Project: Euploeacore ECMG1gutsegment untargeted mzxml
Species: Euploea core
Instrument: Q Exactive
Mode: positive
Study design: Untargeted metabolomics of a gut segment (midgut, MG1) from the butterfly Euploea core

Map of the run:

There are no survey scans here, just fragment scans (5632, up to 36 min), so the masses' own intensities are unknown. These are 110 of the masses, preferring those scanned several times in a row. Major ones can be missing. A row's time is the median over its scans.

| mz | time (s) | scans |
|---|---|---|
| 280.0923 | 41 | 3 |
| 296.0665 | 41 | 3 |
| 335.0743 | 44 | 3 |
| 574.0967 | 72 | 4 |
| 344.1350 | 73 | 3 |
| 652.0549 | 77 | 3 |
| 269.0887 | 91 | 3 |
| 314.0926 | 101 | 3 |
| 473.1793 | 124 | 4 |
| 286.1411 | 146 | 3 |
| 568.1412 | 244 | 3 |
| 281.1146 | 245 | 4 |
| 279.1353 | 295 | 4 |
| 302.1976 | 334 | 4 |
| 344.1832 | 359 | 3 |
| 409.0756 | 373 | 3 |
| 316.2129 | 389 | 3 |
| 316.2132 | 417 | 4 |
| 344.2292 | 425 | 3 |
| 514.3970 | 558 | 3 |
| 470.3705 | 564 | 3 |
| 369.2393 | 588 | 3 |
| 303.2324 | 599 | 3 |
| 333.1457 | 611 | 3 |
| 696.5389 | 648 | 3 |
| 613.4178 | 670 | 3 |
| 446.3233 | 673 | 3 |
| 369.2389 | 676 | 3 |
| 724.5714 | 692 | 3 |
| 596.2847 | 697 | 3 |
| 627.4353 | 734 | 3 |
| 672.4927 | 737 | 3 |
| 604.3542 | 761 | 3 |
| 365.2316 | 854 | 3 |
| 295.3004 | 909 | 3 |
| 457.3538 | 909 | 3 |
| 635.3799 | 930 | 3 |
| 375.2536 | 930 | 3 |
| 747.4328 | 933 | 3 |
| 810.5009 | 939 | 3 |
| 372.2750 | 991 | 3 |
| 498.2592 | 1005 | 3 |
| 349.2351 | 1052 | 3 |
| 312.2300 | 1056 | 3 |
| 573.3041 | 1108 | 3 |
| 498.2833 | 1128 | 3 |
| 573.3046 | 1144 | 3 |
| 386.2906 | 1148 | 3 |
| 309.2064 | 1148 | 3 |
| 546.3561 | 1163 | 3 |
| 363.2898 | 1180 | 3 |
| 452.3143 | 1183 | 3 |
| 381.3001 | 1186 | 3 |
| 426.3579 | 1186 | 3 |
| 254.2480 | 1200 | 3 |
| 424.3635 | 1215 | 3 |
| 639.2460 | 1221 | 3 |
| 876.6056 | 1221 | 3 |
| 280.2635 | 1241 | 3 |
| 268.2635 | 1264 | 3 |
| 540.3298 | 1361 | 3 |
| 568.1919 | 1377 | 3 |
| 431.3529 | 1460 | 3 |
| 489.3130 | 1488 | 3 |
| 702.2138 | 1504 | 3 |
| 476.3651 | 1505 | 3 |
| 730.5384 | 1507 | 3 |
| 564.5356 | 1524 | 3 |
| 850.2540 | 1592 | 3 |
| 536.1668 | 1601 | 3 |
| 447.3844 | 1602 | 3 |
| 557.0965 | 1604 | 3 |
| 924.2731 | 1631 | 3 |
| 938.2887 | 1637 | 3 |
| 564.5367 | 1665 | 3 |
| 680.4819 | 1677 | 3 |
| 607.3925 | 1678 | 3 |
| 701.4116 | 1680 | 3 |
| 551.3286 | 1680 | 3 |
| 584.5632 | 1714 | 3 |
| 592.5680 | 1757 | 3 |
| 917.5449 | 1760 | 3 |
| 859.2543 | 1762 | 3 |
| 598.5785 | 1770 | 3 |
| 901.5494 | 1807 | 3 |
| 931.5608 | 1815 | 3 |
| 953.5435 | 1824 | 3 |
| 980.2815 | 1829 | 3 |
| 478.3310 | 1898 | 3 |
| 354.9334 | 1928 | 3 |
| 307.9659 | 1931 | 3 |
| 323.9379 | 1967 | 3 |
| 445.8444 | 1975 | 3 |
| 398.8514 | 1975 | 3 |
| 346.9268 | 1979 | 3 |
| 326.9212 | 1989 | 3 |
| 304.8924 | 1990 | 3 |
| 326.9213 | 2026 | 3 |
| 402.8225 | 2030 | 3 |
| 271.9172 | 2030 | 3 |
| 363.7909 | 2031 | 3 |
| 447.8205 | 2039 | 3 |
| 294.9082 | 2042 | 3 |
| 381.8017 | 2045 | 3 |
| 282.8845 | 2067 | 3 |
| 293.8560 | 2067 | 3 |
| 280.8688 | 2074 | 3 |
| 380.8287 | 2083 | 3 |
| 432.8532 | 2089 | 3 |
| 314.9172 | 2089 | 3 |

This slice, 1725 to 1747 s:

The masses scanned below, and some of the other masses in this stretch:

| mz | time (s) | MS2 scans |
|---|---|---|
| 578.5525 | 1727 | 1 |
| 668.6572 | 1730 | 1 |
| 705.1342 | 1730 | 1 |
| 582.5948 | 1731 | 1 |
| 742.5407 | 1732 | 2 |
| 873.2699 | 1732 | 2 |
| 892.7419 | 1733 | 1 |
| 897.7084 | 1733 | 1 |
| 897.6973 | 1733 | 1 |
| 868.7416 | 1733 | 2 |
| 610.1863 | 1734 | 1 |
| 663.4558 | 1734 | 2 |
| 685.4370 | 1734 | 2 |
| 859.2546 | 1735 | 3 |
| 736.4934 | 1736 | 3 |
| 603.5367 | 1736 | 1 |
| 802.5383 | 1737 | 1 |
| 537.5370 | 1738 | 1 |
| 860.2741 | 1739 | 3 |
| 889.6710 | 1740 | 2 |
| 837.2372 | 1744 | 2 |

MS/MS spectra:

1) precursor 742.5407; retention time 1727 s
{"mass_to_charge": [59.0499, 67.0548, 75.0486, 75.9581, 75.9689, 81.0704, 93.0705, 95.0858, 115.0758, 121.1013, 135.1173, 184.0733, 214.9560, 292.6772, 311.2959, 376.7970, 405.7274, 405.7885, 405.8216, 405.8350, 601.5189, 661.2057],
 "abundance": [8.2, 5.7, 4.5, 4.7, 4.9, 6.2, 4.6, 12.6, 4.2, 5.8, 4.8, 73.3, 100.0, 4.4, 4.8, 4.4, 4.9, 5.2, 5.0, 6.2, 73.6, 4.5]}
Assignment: The ion is C41H77NO8P+. (p = 0.98) Class: Glycerophospholipids.

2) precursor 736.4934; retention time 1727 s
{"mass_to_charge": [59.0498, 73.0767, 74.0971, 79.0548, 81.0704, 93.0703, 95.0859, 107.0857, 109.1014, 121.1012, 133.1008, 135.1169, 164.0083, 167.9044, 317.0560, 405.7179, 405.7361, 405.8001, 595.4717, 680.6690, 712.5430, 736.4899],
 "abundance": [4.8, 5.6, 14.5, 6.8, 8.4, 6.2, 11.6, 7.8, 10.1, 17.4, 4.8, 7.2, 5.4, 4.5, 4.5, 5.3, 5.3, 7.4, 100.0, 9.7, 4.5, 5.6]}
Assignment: phosphatidylethanolamine; PE 36:6; C41H70NO8P; [M+H]+. Only the total of carbons and double bonds is known.

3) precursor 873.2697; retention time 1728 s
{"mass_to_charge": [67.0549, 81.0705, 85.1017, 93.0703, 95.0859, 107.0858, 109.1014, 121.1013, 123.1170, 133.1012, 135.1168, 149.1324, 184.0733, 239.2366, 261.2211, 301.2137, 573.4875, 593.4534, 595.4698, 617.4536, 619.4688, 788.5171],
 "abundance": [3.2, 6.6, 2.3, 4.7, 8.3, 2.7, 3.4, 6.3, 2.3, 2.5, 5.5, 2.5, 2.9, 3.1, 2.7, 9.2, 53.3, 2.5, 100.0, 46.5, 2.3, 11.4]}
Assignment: Small ions: 135.1168 C10H15+, 121.1013 C9H13+, 95.0859 C7H11+, 81.0705 C6H9+. Formula: undetermined. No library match.

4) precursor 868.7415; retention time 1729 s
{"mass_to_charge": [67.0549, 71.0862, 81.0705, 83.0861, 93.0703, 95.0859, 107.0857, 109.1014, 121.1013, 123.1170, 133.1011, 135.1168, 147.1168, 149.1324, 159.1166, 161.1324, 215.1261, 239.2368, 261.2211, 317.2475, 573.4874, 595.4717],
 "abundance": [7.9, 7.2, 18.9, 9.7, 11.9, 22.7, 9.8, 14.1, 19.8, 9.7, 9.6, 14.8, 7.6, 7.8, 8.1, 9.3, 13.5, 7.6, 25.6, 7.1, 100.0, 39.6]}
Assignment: Lipid: TG 52:6 (C55H94O6, [M+NH4]+).

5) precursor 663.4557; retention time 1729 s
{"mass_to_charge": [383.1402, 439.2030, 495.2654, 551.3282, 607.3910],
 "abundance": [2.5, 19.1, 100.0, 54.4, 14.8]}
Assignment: Putatively Tris(2,4-di-tert-butylphenyl)phosphate (C42H63O4P, [M+H]+): CC(C)(C)c1ccc(OP(=O)(Oc2ccc(C(C)(C)C)cc2C(C)(C)C)Oc2ccc(C(C)(C)C)cc2C(C)(C)C)c(C(C)(C)C)c1

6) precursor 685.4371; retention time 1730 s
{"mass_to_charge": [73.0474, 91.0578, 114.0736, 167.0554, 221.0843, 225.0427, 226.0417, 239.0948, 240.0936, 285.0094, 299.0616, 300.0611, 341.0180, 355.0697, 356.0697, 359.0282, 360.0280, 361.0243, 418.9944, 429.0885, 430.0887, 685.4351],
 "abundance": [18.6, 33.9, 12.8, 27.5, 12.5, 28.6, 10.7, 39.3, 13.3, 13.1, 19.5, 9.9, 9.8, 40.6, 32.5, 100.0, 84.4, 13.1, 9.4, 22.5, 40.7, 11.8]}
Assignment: The ion is C42H63NaO4P+. Another ion of the same compound would help confirm this.

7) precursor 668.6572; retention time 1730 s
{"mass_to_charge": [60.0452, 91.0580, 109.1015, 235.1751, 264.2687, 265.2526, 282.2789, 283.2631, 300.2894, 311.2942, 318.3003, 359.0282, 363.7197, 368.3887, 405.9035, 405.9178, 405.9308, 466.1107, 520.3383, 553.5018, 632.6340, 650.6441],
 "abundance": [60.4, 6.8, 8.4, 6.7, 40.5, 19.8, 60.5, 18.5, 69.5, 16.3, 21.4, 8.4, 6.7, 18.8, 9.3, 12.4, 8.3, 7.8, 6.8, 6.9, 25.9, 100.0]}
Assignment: Losses from the precursor: 2 H2O to 632.6340. A weak lead: Cer 42:0;O3, C42H85NO4, [M+H]+. (p = 0.64)

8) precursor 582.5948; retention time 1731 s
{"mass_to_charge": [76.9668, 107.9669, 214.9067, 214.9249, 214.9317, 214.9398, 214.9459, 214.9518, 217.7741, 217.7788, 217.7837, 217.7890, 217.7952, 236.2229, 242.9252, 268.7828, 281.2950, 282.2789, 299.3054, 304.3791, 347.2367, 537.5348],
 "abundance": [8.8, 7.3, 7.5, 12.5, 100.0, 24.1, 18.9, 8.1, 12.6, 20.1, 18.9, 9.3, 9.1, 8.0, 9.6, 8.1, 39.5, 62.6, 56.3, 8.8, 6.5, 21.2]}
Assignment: Reads as inorganic or metal-containing ion. (p = 0.65)

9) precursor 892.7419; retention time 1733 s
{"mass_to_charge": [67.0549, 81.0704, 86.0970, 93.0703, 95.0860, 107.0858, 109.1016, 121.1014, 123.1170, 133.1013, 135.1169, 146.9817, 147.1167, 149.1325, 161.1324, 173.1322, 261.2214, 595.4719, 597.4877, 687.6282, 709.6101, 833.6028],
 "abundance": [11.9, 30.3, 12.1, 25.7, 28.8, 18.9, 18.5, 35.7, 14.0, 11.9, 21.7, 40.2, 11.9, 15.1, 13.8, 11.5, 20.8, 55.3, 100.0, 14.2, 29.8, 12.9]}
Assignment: The ion is C57H98NO6+. (p = 1.00) Class: Glycerolipids.

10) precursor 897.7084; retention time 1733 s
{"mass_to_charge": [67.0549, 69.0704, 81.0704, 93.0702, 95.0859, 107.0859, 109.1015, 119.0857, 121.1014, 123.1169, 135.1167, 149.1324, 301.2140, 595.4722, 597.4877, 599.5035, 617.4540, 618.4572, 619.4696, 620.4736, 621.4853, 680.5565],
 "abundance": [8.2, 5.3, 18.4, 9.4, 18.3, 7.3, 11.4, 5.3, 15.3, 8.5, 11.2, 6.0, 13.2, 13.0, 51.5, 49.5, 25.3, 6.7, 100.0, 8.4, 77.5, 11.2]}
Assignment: Small ions: 135.1167 C10H15+, 121.1014 C9H13+, 109.1015 C8H13+, 95.0859 C7H11+, 81.0704 C6H9+. Formula: undetermined. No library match.

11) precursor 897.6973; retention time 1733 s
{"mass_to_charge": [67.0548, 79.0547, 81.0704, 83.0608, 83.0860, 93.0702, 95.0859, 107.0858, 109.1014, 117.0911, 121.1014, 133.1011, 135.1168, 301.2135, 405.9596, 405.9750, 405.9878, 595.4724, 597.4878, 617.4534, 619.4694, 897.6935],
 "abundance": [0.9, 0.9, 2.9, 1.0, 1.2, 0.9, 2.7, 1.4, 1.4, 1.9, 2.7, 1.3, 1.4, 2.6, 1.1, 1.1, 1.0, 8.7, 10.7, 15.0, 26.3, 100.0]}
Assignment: C57H94NaO6+; most likely C57H94O6 as [M+Na]+. No structure assigned. (p = 0.91) Class: Glycerolipids.

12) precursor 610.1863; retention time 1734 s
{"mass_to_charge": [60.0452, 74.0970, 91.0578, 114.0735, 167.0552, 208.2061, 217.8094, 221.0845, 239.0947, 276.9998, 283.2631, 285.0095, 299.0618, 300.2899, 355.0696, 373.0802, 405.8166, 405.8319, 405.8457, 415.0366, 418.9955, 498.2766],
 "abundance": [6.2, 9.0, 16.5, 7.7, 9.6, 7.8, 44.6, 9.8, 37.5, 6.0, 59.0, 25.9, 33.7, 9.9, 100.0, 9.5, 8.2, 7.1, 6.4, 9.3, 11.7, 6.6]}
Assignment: Small ions: 74.0970 C4H12N+, 60.0452 C2H6NO+. Formula: undetermined. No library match.

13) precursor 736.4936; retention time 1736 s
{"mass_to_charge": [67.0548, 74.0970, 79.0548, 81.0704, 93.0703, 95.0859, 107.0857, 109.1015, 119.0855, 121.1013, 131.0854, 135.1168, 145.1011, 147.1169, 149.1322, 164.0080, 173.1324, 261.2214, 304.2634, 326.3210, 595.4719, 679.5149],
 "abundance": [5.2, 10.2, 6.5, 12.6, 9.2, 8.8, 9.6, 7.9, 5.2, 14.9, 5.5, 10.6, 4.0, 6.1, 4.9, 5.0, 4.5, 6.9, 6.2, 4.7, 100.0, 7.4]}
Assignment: [M+H]+ of PE 36:6, C41H70NO8P (rule-based lipid annotation). Only the total of carbons and double bonds is known.

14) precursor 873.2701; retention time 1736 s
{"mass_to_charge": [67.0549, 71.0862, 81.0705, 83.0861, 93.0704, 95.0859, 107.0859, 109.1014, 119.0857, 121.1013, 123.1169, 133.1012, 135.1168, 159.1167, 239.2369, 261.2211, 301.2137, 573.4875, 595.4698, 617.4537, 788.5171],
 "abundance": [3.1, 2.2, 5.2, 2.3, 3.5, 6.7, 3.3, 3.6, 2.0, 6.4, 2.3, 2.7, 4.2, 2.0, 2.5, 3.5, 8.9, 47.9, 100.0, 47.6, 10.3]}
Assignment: Small ions: 121.1013 C9H13+, 95.0859 C7H11+, 81.0705 C6H9+. Formula: undetermined. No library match.

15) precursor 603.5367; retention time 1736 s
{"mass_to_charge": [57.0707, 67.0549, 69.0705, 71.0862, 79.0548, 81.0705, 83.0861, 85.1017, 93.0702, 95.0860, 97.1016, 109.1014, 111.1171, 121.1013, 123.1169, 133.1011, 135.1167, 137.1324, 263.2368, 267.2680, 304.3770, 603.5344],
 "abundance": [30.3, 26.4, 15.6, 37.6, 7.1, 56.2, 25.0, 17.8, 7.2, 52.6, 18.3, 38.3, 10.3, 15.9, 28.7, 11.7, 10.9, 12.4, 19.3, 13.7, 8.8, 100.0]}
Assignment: C39H71O4+; most likely C39H72O5 as [M+H-H2O]+. No structure assigned. (p = 0.85) Class: Glycerolipids.

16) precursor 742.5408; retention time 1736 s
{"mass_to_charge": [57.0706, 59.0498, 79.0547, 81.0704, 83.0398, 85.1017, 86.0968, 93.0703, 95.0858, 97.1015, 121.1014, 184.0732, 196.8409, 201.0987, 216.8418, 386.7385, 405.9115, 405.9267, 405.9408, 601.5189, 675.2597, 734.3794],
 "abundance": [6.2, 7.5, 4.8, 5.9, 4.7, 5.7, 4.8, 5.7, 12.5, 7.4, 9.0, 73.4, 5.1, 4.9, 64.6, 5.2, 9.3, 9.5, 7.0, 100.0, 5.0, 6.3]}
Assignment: The ion is C41H77NO8P+. (p = 0.99) Class: Glycerophospholipids.

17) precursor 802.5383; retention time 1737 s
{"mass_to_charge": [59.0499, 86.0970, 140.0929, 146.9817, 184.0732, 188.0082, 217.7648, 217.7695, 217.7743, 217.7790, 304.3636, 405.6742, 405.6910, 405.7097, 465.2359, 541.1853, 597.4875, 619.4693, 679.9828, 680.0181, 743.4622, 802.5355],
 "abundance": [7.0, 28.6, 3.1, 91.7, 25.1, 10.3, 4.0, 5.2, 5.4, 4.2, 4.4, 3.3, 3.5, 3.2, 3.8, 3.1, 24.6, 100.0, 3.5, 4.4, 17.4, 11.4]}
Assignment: C44H78NNaO8P+; most likely C44H78NO8P as [M+Na]+. No structure assigned. (p = 0.93) Class: Glycerophospholipids.

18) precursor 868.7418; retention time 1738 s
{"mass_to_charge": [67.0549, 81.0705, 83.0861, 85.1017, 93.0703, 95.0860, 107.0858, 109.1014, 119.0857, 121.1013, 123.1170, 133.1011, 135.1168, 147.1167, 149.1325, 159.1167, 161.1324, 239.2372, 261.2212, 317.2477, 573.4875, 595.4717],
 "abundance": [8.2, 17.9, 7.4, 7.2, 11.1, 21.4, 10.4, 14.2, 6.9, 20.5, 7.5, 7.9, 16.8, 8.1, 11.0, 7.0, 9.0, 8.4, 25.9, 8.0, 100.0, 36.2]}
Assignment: Lipid: TG 52:6 (C55H94O6, [M+NH4]+).

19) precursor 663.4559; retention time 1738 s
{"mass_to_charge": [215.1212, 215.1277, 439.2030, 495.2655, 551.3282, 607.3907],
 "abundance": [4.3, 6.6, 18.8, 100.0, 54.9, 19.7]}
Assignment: [M+H]+, C42H63O4P, O=P(Oc1ccc(C(C)(C)C)cc1C(C)(C)C)(Oc1ccc(C(C)(C)C)cc1C(C)(C)C)Oc1ccc(C(C)(C)C)cc1C(C)(C)C, Tris(2,4-di-tert-butylphenyl)phosphate [level 2] No standard was run, so an isomer is possible. (Organic phosphoric acids and derivatives)

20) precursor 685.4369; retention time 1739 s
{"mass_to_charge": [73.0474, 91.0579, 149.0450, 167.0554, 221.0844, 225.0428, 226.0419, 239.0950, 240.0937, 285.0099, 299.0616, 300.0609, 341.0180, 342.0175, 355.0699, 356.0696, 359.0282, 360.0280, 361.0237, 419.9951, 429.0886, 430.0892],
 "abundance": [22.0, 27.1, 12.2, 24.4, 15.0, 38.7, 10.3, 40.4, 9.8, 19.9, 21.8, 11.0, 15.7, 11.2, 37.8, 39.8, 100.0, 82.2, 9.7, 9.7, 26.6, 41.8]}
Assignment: The ion is C42H63NaO4P+. Another ion of the same compound would help confirm this.

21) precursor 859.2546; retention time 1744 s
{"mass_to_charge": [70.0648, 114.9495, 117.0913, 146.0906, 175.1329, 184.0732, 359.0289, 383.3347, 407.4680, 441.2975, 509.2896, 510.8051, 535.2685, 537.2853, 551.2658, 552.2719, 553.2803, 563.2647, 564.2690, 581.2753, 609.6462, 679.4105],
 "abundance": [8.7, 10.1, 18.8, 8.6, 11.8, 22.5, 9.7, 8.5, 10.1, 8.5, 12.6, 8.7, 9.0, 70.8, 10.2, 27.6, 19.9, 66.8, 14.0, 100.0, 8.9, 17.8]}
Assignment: Small ions: 117.0913 C6H13O2+, 70.0648 C4H8N+. Formula: undetermined. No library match.

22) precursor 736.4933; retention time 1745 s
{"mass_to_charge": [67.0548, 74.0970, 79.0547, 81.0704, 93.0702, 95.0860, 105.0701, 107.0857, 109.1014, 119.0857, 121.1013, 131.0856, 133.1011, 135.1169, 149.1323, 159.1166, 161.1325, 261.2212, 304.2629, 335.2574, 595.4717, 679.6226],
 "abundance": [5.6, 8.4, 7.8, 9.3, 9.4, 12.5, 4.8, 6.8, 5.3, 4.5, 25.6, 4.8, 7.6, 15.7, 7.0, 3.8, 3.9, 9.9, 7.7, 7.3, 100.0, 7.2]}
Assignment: Level 3: PE 36:6 | C41H70NO8P | [M+H]+.

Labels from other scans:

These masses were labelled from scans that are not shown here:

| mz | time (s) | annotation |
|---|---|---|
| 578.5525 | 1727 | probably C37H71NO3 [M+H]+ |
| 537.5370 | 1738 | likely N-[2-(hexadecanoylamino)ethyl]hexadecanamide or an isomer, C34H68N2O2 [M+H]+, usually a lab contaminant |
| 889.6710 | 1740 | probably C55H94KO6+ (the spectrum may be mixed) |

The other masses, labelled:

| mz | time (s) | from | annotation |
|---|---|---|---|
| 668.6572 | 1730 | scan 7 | tentatively Cer 42:0;O3, C42H85NO4 [M+H]+ |
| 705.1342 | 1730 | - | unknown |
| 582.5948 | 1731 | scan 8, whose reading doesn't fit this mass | unknown |
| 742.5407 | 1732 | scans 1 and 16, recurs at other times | C41H77NO8P+ (perhaps background, or a peak's tail) |
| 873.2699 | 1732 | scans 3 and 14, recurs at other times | unknown (perhaps background, or a peak's tail) |
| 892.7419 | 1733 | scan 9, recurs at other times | C57H98NO6+ (perhaps background, or a peak's tail) |
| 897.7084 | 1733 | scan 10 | unknown |
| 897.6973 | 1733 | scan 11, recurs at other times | probably C57H94O6 [M+Na]+ (perhaps background, or a peak's tail) |
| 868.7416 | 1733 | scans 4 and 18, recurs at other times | TG 52:6, C55H94O6 [M+NH4]+ (perhaps background, or a peak's tail) |
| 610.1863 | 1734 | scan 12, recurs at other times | unknown (perhaps background, or a peak's tail) |
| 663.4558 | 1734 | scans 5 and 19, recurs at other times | putatively Tris(2,4-di-tert-butylphenyl)phosphate, C42H63O4P [M+H]+, usually a lab contaminant (perhaps background, or a peak's tail) |
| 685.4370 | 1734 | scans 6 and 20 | probably C42H63NaO4P+ |
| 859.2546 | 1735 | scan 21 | unknown |
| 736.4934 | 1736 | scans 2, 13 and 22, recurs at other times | PE 36:6, C41H70NO8P [M+H]+ (perhaps background, or a peak's tail) |
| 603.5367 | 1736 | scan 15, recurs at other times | probably C39H72O5 [M+H-H2O]+ (perhaps background, or a peak's tail) |
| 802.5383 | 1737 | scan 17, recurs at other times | probably C44H78NO8P [M+Na]+ (perhaps background, or a peak's tail) |
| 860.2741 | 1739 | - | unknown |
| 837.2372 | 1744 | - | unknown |